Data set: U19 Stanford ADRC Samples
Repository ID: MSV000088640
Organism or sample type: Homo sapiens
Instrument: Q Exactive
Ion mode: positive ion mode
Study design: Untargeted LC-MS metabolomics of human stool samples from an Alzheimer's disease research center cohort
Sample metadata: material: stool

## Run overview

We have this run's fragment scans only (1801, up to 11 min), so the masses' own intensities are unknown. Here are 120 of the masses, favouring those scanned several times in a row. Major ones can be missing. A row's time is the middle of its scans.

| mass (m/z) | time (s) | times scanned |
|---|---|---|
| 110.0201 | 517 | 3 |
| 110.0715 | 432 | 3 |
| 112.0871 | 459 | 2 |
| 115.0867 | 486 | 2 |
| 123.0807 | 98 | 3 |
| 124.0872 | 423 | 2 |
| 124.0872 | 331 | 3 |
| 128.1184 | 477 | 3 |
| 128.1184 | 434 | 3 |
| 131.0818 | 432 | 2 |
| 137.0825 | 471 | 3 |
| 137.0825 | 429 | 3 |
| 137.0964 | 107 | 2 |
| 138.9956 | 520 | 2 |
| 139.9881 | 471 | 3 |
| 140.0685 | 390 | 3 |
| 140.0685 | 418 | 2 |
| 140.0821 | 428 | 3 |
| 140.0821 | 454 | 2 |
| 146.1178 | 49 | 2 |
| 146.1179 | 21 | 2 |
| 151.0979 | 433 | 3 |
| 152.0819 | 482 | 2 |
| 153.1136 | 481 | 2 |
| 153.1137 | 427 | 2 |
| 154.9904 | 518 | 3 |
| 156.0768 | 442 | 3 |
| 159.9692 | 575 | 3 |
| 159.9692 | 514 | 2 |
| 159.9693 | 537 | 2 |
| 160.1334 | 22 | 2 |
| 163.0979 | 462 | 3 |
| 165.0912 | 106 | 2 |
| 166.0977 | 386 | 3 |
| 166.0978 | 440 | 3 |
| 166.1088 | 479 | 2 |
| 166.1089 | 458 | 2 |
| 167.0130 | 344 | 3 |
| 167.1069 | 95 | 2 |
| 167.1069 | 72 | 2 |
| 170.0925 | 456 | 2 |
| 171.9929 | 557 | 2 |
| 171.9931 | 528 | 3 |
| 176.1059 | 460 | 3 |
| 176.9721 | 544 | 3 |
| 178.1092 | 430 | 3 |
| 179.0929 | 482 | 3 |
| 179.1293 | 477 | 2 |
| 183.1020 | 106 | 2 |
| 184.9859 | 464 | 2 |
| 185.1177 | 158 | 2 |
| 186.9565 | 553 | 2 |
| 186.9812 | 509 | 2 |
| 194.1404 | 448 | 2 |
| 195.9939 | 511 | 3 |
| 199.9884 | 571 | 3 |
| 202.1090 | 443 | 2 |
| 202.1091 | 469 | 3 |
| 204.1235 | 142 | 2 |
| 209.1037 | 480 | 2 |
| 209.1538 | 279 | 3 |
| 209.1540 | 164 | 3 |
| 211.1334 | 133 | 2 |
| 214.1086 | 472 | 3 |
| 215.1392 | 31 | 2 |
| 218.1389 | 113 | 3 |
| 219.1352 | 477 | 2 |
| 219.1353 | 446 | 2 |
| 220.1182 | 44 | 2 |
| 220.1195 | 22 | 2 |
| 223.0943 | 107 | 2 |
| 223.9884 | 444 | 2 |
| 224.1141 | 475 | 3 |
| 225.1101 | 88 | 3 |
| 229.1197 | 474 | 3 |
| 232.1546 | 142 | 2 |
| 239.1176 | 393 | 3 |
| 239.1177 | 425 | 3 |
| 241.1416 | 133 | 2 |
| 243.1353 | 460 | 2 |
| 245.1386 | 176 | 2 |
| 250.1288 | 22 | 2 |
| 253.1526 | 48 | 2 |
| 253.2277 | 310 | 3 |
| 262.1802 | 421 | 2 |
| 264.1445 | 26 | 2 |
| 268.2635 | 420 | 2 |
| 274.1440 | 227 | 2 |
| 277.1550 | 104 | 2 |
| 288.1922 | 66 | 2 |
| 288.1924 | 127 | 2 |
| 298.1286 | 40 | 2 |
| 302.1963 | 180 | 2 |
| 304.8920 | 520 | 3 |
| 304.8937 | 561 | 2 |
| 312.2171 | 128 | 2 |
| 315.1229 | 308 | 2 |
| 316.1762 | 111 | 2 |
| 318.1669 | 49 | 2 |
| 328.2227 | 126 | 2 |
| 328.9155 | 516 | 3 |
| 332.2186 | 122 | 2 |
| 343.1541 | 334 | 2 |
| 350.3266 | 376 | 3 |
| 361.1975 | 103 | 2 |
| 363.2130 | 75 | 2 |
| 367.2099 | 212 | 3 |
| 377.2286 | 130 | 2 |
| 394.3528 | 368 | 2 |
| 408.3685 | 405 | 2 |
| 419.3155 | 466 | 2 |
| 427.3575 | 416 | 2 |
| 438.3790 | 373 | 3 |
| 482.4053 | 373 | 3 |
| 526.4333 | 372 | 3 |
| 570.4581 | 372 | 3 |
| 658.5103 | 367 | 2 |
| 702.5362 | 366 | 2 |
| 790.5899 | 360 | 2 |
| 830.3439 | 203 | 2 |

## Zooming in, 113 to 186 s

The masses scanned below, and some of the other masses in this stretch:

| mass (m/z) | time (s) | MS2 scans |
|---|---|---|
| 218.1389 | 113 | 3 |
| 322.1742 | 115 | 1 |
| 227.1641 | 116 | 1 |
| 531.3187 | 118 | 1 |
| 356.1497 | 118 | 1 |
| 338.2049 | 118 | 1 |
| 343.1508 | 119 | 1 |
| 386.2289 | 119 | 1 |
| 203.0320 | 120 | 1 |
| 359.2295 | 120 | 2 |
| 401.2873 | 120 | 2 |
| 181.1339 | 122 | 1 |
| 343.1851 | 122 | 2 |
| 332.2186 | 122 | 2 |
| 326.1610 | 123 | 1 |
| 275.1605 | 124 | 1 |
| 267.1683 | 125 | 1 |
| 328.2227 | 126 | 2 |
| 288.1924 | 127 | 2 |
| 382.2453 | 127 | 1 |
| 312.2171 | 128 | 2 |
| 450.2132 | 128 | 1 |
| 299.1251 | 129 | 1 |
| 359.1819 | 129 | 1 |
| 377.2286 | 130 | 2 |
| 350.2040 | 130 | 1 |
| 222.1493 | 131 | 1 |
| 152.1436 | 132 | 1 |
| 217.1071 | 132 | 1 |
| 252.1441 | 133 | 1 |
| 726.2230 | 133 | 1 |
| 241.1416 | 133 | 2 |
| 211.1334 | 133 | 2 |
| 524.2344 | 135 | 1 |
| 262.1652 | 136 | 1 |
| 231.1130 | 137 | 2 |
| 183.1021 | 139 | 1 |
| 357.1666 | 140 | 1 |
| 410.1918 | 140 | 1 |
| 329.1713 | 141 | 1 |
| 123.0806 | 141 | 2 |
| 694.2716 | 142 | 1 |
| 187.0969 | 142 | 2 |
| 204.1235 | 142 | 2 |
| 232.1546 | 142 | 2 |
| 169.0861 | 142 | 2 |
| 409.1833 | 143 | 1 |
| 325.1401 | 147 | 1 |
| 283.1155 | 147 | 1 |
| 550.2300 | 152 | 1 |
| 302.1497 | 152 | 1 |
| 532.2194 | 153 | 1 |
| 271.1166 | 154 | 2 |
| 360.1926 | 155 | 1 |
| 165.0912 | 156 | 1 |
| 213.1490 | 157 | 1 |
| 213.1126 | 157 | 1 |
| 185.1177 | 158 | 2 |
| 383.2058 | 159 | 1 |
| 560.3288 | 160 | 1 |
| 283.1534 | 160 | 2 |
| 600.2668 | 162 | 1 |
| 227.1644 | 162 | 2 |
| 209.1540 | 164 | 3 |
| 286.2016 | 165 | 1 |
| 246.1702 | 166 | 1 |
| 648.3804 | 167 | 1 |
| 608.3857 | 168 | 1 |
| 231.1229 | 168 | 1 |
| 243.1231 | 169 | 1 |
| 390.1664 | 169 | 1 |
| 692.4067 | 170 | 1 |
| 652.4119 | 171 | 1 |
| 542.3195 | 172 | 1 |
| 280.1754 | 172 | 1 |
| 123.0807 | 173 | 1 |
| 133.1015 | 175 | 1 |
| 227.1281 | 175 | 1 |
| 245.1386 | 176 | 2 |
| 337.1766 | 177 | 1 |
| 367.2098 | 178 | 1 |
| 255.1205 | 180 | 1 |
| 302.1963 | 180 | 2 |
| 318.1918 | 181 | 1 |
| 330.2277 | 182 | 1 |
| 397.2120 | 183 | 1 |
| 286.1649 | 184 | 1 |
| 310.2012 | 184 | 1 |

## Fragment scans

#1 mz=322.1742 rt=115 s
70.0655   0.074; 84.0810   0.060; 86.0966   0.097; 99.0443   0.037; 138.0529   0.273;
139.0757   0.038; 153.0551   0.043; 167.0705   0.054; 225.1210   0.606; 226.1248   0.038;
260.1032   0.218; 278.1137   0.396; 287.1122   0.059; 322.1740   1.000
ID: Ion C14H25N3NaO4+, likely [M+Na]+ of C14H25N3O4; structure open. (p = 0.97).
Assigned peaks:
70.0655: C4H8N+
84.0810: C5H10N+
86.0966: C5H12N+
99.0443: C5H7O2+
138.0529: C5H9NNaO2+
139.0757: C8H11O2+
153.0551: C8H9O3+
167.0705: C9H11O3+
225.1210: C9H18N2NaO3+ loss of C5H7NO
322.1740: C14H25N3NaO4+ precursor

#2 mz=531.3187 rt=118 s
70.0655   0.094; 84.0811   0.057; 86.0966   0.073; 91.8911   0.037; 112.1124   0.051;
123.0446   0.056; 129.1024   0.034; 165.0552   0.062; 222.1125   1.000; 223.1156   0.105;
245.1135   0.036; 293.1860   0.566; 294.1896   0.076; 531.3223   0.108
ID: [M+H]+ of C28H42N4O6, probably Kukoamine A, O=C(CCc1ccc(O)c(O)c1)NCCCNCCCCNCCCNC(=O)CCc1ccc(O)c(O)c1. (p = 0.79). Class: Phenols.
Assigned peaks:
70.0655: C4H8N+
84.0811: C5H10N+
86.0966: C5H12N+
112.1124: C7H14N+
123.0446: C7H7O2+ (piece *Cc1ccc(O)c(O)c1)
165.0552: C9H9O3+ (piece *C(=O)CCc1ccc(O)c(O)c1)
222.1125: C12H16NO3+ (piece *CCCNC(=O)CCc1ccc(O)c(O)c1)
293.1860: C16H25N2O3+ (piece *CCCCNCCCNC(=O)CCc1ccc(O)c(O)c1)
531.3223: C28H43N4O6+ precursor
Ranked candidates for C28H42N4O6 [M+H]+:
0.79 Kukoamine A, O=C(CCc1ccc(O)c(O)c1)NCCCNCCCCNCCCNC(=O)CCc1ccc(O)c(O)c1
0.14 Kukoamine B, NCCCN(CCCCNCCCNC(=O)CCc1ccc(O)c(O)c1)C(=O)CCc1ccc(O)c(O)c1
0.07 none of these

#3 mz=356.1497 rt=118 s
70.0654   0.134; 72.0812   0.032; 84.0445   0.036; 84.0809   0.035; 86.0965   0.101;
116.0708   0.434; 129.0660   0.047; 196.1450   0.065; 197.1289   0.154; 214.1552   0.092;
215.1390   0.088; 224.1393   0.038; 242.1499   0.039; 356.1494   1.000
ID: Fragments with one fitting formula: 129.0660 C5H9N2O2+, 116.0708 C5H10NO2+, 86.0965 C5H12N+, 84.0809 C5H10N+, 84.0445 C4H6NO+, 72.0812 C4H10N+, 70.0654 C4H8N+. Possible markers: 86.0965 (leucine or isoleucine immonium), 70.0654 (proline immonium). No confident formula. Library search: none.

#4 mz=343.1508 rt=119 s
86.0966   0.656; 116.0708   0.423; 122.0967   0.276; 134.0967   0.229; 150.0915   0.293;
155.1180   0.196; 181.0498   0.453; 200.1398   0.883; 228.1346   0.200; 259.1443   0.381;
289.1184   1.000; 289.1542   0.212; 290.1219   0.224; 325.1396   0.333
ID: Losses from the precursor: H2O to 325.1396, 3 H2O to 289.1184. Fragments with one fitting formula: 155.1180 C8H15N2O+, 150.0915 C9H12NO+, 134.0967 C9H12N+, 122.0967 C8H12N+, 116.0708 C5H10NO2+, 86.0966 C5H12N+. Possible markers: 86.0966 (leucine or isoleucine immonium). No confident formula. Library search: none.

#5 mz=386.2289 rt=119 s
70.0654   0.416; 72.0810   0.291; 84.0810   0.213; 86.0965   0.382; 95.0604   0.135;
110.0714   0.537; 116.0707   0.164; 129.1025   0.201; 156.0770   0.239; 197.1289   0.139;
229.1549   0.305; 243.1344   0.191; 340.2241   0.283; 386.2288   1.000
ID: Tentative composition C18H32N3O6+. (p = 0.83).
Assigned peaks:
70.0654: C4H8N+
72.0810: C4H10N+
84.0810: C5H10N+
86.0965: C5H12N+
95.0604: C5H7N2+
110.0714: C5H8N3+
116.0707: C5H10NO2+
129.1025: C6H13N2O+
156.0770: C6H10N3O2+
197.1289: C10H17N2O2+
229.1549: C11H21N2O3+
243.1344: C11H19N2O4+
340.2241: C17H30N3O4+ loss of CH2O2
386.2288: C18H32N3O6+ precursor

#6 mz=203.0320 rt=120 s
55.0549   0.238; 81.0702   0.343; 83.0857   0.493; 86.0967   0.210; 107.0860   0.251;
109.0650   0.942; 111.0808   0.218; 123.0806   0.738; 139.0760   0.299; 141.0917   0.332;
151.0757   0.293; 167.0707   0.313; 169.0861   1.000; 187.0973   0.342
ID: No confident formula. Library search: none.

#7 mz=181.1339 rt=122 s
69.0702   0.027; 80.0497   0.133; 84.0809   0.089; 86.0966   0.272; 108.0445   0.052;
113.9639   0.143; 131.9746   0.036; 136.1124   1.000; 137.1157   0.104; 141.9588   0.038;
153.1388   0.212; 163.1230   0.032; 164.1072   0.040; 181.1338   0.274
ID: The ion is C10H17N2O+. (p = 0.98).
Assigned peaks:
80.0497: C5H6N+
84.0809: C5H10N+ loss of C5H7NO
86.0966: C5H12N+ loss of C5H5NO
108.0445: C6H6NO+ loss of C4H11N
136.1124: C9H14N+ loss of CH3NO
153.1388: C9H17N2+ loss of CO
164.1072: C10H14NO+ loss of NH3
181.1338: C10H17N2O+ precursor

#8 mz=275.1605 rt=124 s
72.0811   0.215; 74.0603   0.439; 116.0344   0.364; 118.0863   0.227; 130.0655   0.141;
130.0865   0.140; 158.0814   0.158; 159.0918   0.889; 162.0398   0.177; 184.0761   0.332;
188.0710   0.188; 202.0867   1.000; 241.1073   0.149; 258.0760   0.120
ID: Losses from the precursor: C8H13NO5 to 72.0811. Fragments with one fitting formula: 158.0814 C7H12NO3+, 130.0865 C6H12NO2+, 118.0863 C5H12NO2+, 116.0344 C4H6NO3+, 74.0603 C3H8NO+, 72.0811 C4H10N+. Ranked ion formulas (unconfirmed): C12H23N2O5+ 0.13. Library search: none.

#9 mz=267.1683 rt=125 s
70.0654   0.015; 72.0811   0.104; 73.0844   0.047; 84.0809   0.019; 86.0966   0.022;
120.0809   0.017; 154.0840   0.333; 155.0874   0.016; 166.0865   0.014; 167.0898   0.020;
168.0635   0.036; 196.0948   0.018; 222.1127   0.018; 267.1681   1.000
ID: Ion C12H24N2NaO3+, likely [M+Na]+ of C12H24N2O3; structure open. (p = 0.96).
Assigned peaks:
70.0654: C4H8N+
72.0811: C4H10N+
84.0809: C5H10N+
86.0966: C5H12N+
120.0809: C8H10N+
154.0840: C6H13NNaO2+
166.0865: C9H12NO2+
168.0635: C6H11NNaO3+ loss of C6H13N
196.0948: C8H15NNaO3+ loss of C4H9N
267.1681: C12H24N2NaO3+ precursor
Ranked candidates for C12H24N2O3 [M+Na]+:
0.23 Leucylleucine, CC(C)CC(N)C(=O)NC(CC(C)C)C(=O)O
0.07 H-Ile-Leu-OH, CCC(C)C(N)C(=O)NC(CC(C)C)C(=O)O
0.06 Isoleucylisoleucine, CCC(C)C(N)C(=O)NC(C(=O)O)C(C)CC
0.04 H-Leu-Ile-OH, CCC(C)C(NC(=O)C(N)CC(C)C)C(=O)O
0.60 none of these

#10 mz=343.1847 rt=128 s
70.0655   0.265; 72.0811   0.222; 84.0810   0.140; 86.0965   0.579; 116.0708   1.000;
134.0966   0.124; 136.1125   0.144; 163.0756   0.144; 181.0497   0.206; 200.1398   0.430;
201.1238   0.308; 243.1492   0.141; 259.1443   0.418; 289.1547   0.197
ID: Fragments with one fitting formula: 136.1125 C9H14N+, 134.0966 C9H12N+, 116.0708 C5H10NO2+, 86.0965 C5H12N+, 84.0810 C5H10N+, 72.0811 C4H10N+, 70.0655 C4H8N+. Possible markers: 86.0965 (leucine or isoleucine immonium), 70.0655 (proline immonium). No confident formula. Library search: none.

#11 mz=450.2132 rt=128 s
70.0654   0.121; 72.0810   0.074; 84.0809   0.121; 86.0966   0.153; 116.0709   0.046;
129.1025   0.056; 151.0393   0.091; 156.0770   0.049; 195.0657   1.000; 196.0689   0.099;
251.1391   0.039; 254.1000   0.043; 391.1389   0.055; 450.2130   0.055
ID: The ion is C23H32NO8+. (p = 0.95).
Assigned peaks:
151.0393: C8H7O3+
195.0657: C10H11O4+
391.1389: C20H23O8+ loss of C3H9N
450.2130: C23H32NO8+ precursor
Ranked candidates for C23H32NO8 [M]+:
0.17 COc1cc(C(O)C(CO)Oc2ccc(C(=O)OCC[N+](C)(C)C)cc2OC)ccc1O (in silico)
0.83 none of these

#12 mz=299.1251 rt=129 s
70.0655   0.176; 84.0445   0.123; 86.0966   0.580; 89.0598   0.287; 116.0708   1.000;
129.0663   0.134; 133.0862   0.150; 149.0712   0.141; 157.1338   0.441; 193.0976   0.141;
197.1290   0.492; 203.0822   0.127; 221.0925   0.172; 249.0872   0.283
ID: Fragments with one fitting formula: 157.1338 C8H17N2O+, 133.0862 C6H13O3+, 129.0663 C5H9N2O2+, 116.0708 C5H10NO2+, 89.0598 C4H9O2+, 86.0966 C5H12N+, 84.0445 C4H6NO+, 70.0655 C4H8N+. Possible markers: 133.0862 (polyethylene glycol unit), 89.0598 (polyethylene glycol unit), 86.0966 (leucine or isoleucine immonium). Ranked ion formulas (unconfirmed): C13H19N2O6+ 0.43. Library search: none.

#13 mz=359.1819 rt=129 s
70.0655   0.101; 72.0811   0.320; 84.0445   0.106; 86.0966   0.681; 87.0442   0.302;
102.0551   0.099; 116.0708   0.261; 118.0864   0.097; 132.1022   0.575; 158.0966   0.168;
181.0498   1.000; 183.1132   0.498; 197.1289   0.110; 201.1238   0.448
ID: Ion C16H27N2O7+; neutral C16H26N2O7, RDBE 5; structure open.
Assigned peaks:
70.0655: C4H8N+
72.0811: C4H10N+
84.0445: C4H6NO+
86.0966: C5H12N+
87.0442: C4H7O2+
102.0551: C4H8NO2+
116.0708: C5H10NO2+
118.0864: C5H12NO2+
132.1022: C6H14NO2+
158.0966: C11H12N+
181.0498: C9H9O4+
183.1132: C9H15N2O2+
197.1289: C10H17N2O2+
201.1238: C9H17N2O3+

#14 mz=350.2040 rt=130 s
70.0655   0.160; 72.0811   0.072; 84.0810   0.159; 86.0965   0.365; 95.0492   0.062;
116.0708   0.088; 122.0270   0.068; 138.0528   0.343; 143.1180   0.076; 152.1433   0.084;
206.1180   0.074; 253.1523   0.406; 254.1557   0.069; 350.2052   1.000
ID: Ion C16H29N3NaO4+, likely [M+Na]+ of C16H29N3O4; structure open. (p = 0.92).
Assigned peaks:
70.0655: C4H8N+
72.0811: C4H10N+
84.0810: C5H10N+
86.0965: C5H12N+
95.0492: C6H7O+
116.0708: C5H10NO2+
138.0528: C5H9NNaO2+
143.1180: C7H15N2O+
152.1433: C10H18N+
206.1180: C12H16NO2+
253.1523: C11H22N2NaO3+ loss of C5H7NO
350.2052: C16H29N3NaO4+ precursor

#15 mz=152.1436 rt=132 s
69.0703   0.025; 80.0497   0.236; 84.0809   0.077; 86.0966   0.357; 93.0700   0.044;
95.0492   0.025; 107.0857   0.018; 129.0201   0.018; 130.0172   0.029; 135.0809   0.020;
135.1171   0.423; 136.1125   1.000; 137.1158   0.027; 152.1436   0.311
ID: The ion is C10H18N+. (p = 1.00). Class: Organonitrogen compounds.
Assigned peaks:
80.0497: C5H6N+ loss of C5H12
84.0809: C5H10N+ loss of C5H8
86.0966: C5H12N+ loss of C5H6
93.0700: C7H9+ loss of C3H9N
135.1171: C10H15+ loss of NH3
136.1125: C9H14N+ loss of CH4
152.1436: C10H18N+ precursor

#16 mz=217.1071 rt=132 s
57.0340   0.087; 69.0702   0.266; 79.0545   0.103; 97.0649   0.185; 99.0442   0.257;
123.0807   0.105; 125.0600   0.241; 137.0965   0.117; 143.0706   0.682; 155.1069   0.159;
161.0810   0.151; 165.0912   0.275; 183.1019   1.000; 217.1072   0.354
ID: The ion is C10H17O5+. (p = 0.97).
Assigned peaks:
57.0340: C3H5O+
69.0702: C5H9+
79.0545: C6H7+
97.0649: C6H9O+
99.0442: C5H7O2+
123.0807: C8H11O+ loss of C2H6O4
125.0600: C7H9O2+ loss of C3H8O3
137.0965: C9H13O+ loss of CH4O4
143.0706: C7H11O3+ loss of C3H6O2
155.1069: C9H15O2+ loss of CH2O3
161.0810: C7H13O4+ loss of C3H4O
217.1072: C10H17O5+ precursor

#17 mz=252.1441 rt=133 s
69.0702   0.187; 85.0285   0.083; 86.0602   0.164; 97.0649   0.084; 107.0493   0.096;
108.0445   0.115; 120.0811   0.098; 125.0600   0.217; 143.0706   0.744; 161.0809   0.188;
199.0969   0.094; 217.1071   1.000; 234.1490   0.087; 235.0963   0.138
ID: Ion C10H22NO6+, likely [M+NH4]+ of C10H18O6; structure open. (p = 0.95).
Assigned peaks:
69.0702: C5H9+
85.0285: C4H5O2+
97.0649: C6H9O+
107.0493: C7H7O+
125.0600: C7H9O2+
143.0706: C7H11O3+
161.0809: C7H13O4+ loss of C3H9NO2
199.0969: C10H15O4+ loss of 2 H2O + NH3
217.1071: C10H17O5+ loss of H2O + NH3
Ranked candidates for C10H18O6 [M+NH4]+:
0.13 7-(2,3-dihydroxypropoxy)-7-oxoheptanoic acid, O=C(O)CCCCCC(=O)OCC(O)CO (in silico)
0.05 O=C(O)CCCCCC(=O)OC(CO)CO (in silico)
0.82 none of these

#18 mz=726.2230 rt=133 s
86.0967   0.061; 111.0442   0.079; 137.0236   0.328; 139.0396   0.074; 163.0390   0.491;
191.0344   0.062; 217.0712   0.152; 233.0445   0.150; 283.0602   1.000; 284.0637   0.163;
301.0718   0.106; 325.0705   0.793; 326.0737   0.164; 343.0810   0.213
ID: Tentative composition C32H40NO18+. (p = 0.62).
Assigned peaks:
111.0442: C6H7O2+
137.0236: C7H5O3+
139.0396: C7H7O3+
163.0390: C9H7O3+
191.0344: C10H7O4+
217.0712: C9H13O6+
233.0445: C12H9O5+
283.0602: C16H11O5+
301.0718: C16H13O6+
325.0705: C18H13O6+
343.0810: C18H15O7+

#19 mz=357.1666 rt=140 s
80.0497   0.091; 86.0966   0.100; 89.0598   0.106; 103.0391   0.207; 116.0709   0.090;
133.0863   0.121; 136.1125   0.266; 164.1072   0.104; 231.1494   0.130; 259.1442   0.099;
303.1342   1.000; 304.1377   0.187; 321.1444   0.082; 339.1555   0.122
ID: Tentative composition C16H25N2O7+. (p = 0.53).
Assigned peaks:
80.0497: C5H6N+
86.0966: C5H12N+
89.0598: C4H9O2+
103.0391: C4H7O3+
116.0709: C5H10NO2+
133.0863: C6H13O3+
136.1125: C9H14N+
164.1072: C10H14NO+
231.1494: C14H19N2O+
259.1442: C15H19N2O2+
303.1342: C16H19N2O4+ loss of 3 H2O
321.1444: C16H21N2O5+ loss of 2 H2O
339.1555: C16H23N2O6+ loss of H2O

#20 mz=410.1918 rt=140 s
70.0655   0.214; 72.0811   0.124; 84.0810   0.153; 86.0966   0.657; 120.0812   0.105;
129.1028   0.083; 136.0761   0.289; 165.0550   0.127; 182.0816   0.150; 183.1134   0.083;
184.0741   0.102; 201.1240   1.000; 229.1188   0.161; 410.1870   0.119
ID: Tentatively Asp-Ile-Tyr, CCC(C)C(NC(=O)C(N)CC(=O)O)C(=O)NC(Cc1ccc(O)cc1)C(=O)O or a related isomer (C19H27N3O7, [M+H]+). (p = 0.52). Class: Polypeptides.
Assigned peaks:
70.0655: C4H8N+
72.0811: C4H10N+
84.0810: C5H10N+
86.0966: C5H12N+
120.0812: C8H10N+
129.1028: C6H13N2O+
136.0761: C8H10NO+
165.0550: C9H9O3+
182.0816: C9H12NO3+
183.1134: C9H15N2O2+
201.1240: C9H17N2O3+
229.1188: C10H17N2O4+
Ranked candidates for C19H27N3O7 [M+H]+:
0.32 Asp-Ile-Tyr, CCC(C)C(NC(=O)C(N)CC(=O)O)C(=O)NC(Cc1ccc(O)cc1)C(=O)O
0.08 Asp-Leu-Tyr, CC(C)CC(NC(=O)C(N)CC(=O)O)C(=O)NC(Cc1ccc(O)cc1)C(=O)O
0.60 none of these

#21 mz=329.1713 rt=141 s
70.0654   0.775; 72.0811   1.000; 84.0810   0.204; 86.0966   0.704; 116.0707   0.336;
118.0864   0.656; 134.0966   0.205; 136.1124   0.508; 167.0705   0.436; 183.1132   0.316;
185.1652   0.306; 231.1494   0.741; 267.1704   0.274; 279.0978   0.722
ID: Tentative composition C15H25N2O6+. (p = 0.50).
Assigned peaks:
70.0654: C4H8N+
72.0811: C4H10N+
84.0810: C5H10N+
86.0966: C5H12N+
116.0707: C5H10NO2+
118.0864: C5H12NO2+
134.0966: C9H12N+
136.1124: C9H14N+
167.0705: C9H11O3+
183.1132: C9H15N2O2+
185.1652: C10H21N2O+
231.1494: C14H19N2O+
267.1704: C14H23N2O3+ loss of CH2O3

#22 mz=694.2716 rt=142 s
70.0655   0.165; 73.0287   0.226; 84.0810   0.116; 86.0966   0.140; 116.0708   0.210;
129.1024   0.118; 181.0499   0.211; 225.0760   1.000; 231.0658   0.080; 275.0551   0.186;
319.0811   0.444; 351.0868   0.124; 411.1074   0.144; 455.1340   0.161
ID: Ranked ion formulas (unconfirmed): C33H44NO15+ 0.67. Under C33H44NO15+: peaks explained: 455.1340 C24H23O9+, 411.1074 C22H19O8+, 351.0868 C20H15O6+, 319.0811 C16H15O7+, 275.0551 C14H11O6+, 231.0658 C13H11O4+, 225.0760 C11H13O5+, 181.0499 C9H9O4+, 73.0287 C3H5O2+. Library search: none.

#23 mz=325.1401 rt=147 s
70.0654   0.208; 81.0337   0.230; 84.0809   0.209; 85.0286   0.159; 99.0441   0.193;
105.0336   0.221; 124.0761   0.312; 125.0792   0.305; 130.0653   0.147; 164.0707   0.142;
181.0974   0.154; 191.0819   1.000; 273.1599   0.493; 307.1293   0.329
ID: Ion C15H21N2O6+, likely [M+H]+ of C15H20N2O6; structure open. (p = 0.80).
Assigned peaks:
70.0654: C4H8N+
81.0337: C5H5O+
84.0809: C5H10N+
85.0286: C4H5O2+
99.0441: C5H7O2+
105.0336: C7H5O+
124.0761: C7H10NO+
130.0653: C9H8N+
164.0707: C9H10NO2+
181.0974: C9H13N2O2+
191.0819: C10H11N2O2+
307.1293: C15H19N2O5+ loss of H2O
Ranked candidates for C15H20N2O6 [M+H]+:
0.35 Quinoxalinedione + 2Methyl +, Cc1cc2[nH]c(=O)c(=O)n(CC(O)C(O)C(O)CO)c2cc1C
0.05 Cc1cc2[nH]c(=O)c(=O)n(C(O)C(O)C(O)CCO)c2cc1C (in silico)
0.60 none of these

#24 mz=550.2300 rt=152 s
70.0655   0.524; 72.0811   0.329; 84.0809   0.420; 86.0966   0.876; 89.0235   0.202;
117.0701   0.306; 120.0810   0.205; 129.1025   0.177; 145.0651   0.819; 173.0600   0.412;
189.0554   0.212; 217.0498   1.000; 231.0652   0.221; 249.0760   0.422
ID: Fragments with one fitting formula: 129.1025 C6H13N2O+, 120.0810 C8H10N+, 117.0701 C9H9+, 89.0235 C3H5O3+, 86.0966 C5H12N+, 84.0809 C5H10N+, 72.0811 C4H10N+, 70.0655 C4H8N+. Possible markers: 120.0810 (phenylalanine immonium), 86.0966 (leucine or isoleucine immonium), 84.0809 (lysine or pipecolate immonium). Ranked ion formulas (unconfirmed): C28H32N5O7+ 0.15. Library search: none.

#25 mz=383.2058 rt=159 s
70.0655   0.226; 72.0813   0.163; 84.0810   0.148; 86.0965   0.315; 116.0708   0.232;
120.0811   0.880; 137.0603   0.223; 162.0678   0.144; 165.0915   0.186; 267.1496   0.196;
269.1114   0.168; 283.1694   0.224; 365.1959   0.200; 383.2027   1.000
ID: Losses from the precursor: H2O to 365.1959. Fragments with one fitting formula: 165.0915 C10H13O2+, 137.0603 C8H9O2+, 120.0811 C8H10N+, 116.0708 C5H10NO2+, 86.0965 C5H12N+, 84.0810 C5H10N+, 72.0813 C4H10N+, 70.0655 C4H8N+. Possible markers: 120.0811 (phenylalanine immonium), 86.0965 (leucine or isoleucine immonium), 84.0810 (lysine or pipecolate immonium). Ranked ion formulas (unconfirmed): C14H32N4O6P+ 0.13. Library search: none.

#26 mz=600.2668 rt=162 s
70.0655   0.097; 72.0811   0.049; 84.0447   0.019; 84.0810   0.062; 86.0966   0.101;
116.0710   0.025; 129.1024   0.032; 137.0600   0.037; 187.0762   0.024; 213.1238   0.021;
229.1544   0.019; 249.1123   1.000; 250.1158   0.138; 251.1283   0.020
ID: Tentatively Lyoniresinol 9'-glucoside, COc1cc(C2c3c(cc(OC)c(O)c3OC)CC(CO)C2COC2OC(CO)C(O)C(O)C2O)cc(OC)c1O or a related isomer (C28H38O13, [M+NH4]+). (p = 0.66). Class: Lignan glycosides.
Assigned peaks:
249.1123: C14H17O4+

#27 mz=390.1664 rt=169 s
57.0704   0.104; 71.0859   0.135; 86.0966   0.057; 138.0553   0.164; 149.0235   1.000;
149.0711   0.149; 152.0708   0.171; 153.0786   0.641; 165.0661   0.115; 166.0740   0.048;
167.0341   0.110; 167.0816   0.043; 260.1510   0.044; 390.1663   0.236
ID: Ranked ion formulas (unconfirmed): C19H24N3O6+ 0.85. Top candidate: [M+H]+ of C19H23N3O6. Under C19H24N3O6+: peaks explained: 167.0816 C8H11N2O2+, 167.0341 C8H7O4+, 165.0661 C8H9N2O2+, 152.0708 C8H10NO2+, 149.0711 C8H9N2O+, 149.0235 C8H5O3+, 138.0553 C7H8NO2+, 86.0966 C5H12N+, 71.0859 C5H11+, 57.0704 C4H9+. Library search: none.

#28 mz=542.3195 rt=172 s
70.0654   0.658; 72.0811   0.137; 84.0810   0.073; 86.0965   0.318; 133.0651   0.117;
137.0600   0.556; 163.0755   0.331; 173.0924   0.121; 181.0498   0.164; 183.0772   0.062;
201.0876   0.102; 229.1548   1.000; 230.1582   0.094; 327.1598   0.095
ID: Tentative composition C25H44N5O8+. The call may need more than this one scan. (p = 0.55).
Assigned peaks:
70.0654: C4H8N+
72.0811: C4H10N+
84.0810: C5H10N+
86.0965: C5H12N+
133.0651: C9H9O+
137.0600: C8H9O2+
163.0755: C10H11O2+
173.0924: C7H13N2O3+
181.0498: C9H9O4+
183.0772: C8H11N2O3+
201.0876: C8H13N2O4+
229.1548: C11H21N2O3+

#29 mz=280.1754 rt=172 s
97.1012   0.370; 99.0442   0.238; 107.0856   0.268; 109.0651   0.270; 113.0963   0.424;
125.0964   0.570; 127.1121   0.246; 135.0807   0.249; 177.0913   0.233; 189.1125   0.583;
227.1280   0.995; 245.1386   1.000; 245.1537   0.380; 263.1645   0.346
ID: Tentative composition C12H26NO6+. This scan alone may not settle the call. (p = 0.83).
Assigned peaks:
97.1012: C7H13+
99.0442: C5H7O2+
107.0856: C8H11+
109.0651: C7H9O+
113.0963: C7H13O+
125.0964: C8H13O+
127.1121: C8H15O+
135.0807: C9H11O+
177.0913: C11H13O2+
189.1125: C9H17O4+ loss of C3H9NO2
227.1280: C12H19O4+ loss of 2 H2O + NH3
245.1386: C12H21O5+ loss of H2O + NH3

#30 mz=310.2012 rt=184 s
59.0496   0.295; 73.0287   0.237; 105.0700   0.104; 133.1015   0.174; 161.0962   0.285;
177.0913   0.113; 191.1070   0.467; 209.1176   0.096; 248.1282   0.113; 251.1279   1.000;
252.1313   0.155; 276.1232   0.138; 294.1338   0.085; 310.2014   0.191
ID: Losses from the precursor: C3H9N to 251.1279. Ranked ion formulas (unconfirmed): C17H28NO4+ 0.59. Under C17H28NO4+: assigned ions: 251.1279 C14H19O4+, 248.1282 C14H18NO3+, 209.1176 C12H17O3+, 191.1070 C12H15O2+, 177.0913 C11H13O2+, 161.0962 C11H13O+, 133.1015 C10H13+, 105.0700 C8H9+, 73.0287 C3H5O2+, 59.0496 C3H7O+. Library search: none.

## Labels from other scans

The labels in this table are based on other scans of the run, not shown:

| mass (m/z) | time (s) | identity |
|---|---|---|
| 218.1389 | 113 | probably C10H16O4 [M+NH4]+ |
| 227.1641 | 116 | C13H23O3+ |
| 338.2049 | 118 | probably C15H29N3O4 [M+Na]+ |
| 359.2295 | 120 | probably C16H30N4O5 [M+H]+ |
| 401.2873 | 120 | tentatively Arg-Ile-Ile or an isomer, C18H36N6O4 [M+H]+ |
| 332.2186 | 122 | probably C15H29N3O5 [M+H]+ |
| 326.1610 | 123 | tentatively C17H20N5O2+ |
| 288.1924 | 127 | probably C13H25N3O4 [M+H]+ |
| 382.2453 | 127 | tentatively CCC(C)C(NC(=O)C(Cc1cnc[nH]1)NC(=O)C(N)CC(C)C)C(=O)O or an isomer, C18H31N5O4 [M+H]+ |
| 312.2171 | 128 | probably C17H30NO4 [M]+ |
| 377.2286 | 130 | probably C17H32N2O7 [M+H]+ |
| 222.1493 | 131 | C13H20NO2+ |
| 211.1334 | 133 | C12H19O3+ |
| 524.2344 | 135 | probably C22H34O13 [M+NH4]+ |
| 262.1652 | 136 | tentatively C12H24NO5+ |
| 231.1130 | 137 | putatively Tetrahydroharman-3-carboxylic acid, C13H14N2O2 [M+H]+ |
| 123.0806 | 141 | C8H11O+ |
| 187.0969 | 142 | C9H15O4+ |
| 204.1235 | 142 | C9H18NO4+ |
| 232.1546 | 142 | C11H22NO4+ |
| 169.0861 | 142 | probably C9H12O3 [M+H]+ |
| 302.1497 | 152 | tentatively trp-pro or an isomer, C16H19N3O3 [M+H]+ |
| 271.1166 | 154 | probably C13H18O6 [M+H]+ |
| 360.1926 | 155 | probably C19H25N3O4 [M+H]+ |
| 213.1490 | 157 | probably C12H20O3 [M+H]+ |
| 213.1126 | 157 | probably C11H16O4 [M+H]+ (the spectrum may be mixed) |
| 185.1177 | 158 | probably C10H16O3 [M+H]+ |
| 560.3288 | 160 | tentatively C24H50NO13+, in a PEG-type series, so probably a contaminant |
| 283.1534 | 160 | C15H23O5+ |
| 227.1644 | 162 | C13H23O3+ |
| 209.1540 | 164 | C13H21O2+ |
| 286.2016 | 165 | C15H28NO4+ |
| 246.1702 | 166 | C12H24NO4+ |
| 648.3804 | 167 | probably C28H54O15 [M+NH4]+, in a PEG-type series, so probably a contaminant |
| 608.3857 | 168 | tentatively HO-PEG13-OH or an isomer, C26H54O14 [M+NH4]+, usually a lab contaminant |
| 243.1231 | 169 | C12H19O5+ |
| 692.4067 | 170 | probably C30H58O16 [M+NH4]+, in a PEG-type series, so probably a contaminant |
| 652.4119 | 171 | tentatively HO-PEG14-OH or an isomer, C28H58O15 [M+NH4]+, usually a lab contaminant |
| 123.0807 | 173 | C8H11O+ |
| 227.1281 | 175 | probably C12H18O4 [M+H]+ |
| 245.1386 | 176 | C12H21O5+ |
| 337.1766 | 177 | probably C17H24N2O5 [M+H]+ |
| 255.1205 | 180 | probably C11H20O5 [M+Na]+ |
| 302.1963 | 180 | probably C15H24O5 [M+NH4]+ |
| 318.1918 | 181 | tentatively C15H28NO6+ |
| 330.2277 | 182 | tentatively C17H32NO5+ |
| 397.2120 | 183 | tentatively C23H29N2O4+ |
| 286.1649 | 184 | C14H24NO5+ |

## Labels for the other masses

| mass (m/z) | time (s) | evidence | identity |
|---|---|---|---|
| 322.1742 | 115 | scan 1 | probably C14H25N3O4 [M+Na]+ |
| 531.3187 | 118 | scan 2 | likely Kukoamine A, C28H42N4O6 [M+H]+ |
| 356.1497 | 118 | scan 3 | unknown |
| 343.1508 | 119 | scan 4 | unknown |
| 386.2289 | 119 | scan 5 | tentatively C18H32N3O6+ |
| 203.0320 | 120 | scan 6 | unknown |
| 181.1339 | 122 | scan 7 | C10H17N2O+ |
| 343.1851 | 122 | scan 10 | unknown |
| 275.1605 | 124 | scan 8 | unknown |
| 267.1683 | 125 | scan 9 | probably C12H24N2O3 [M+Na]+ |
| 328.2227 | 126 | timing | probably [M+H]+ of the molecule that gives 350.2040 (C16H29N3O4) |
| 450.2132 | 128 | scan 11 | C23H32NO8+ |
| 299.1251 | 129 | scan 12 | unknown |
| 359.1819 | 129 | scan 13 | C16H27N2O7+ |
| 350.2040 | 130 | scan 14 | probably C16H29N3O4 [M+Na]+ |
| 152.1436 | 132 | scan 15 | C10H18N+ |
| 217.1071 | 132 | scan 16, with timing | probably [M+H-H2O]+ of the molecule that gives 252.1441 (C10H18O6) |
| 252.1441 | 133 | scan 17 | probably C10H18O6 [M+NH4]+ |
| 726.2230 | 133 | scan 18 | tentatively C32H40NO18+ |
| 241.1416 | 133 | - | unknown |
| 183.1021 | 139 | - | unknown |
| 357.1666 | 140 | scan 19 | tentatively C16H25N2O7+ |
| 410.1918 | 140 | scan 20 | tentatively Asp-Ile-Tyr or an isomer, C19H27N3O7 [M+H]+ |
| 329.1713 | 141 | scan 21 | tentatively C15H25N2O6+ |
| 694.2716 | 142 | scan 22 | unknown |
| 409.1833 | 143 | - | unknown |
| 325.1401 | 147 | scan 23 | probably C15H20N2O6 [M+H]+ |
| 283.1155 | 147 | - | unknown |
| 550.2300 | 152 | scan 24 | unknown |
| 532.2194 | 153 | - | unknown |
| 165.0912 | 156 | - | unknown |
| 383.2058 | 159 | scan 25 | unknown |
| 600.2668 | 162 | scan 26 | tentatively Lyoniresinol 9'-glucoside or an isomer, C28H38O13 [M+NH4]+ |
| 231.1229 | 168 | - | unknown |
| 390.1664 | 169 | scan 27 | unknown |
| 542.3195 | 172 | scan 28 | tentatively C25H44N5O8+ |
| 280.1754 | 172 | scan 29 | tentatively C12H26NO6+ |
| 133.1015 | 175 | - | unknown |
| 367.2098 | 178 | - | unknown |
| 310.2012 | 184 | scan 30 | unknown |

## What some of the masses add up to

- At 130 s, 2 masses probably come from one molecule, C16H29N3O4: 350.2040 [M+Na]+ and 328.2227 [M+H]+.
- At 133 s, 2 masses probably come from one molecule, C10H18O6: 252.1441 [M+NH4]+ and 217.1071 [M+H-H2O]+.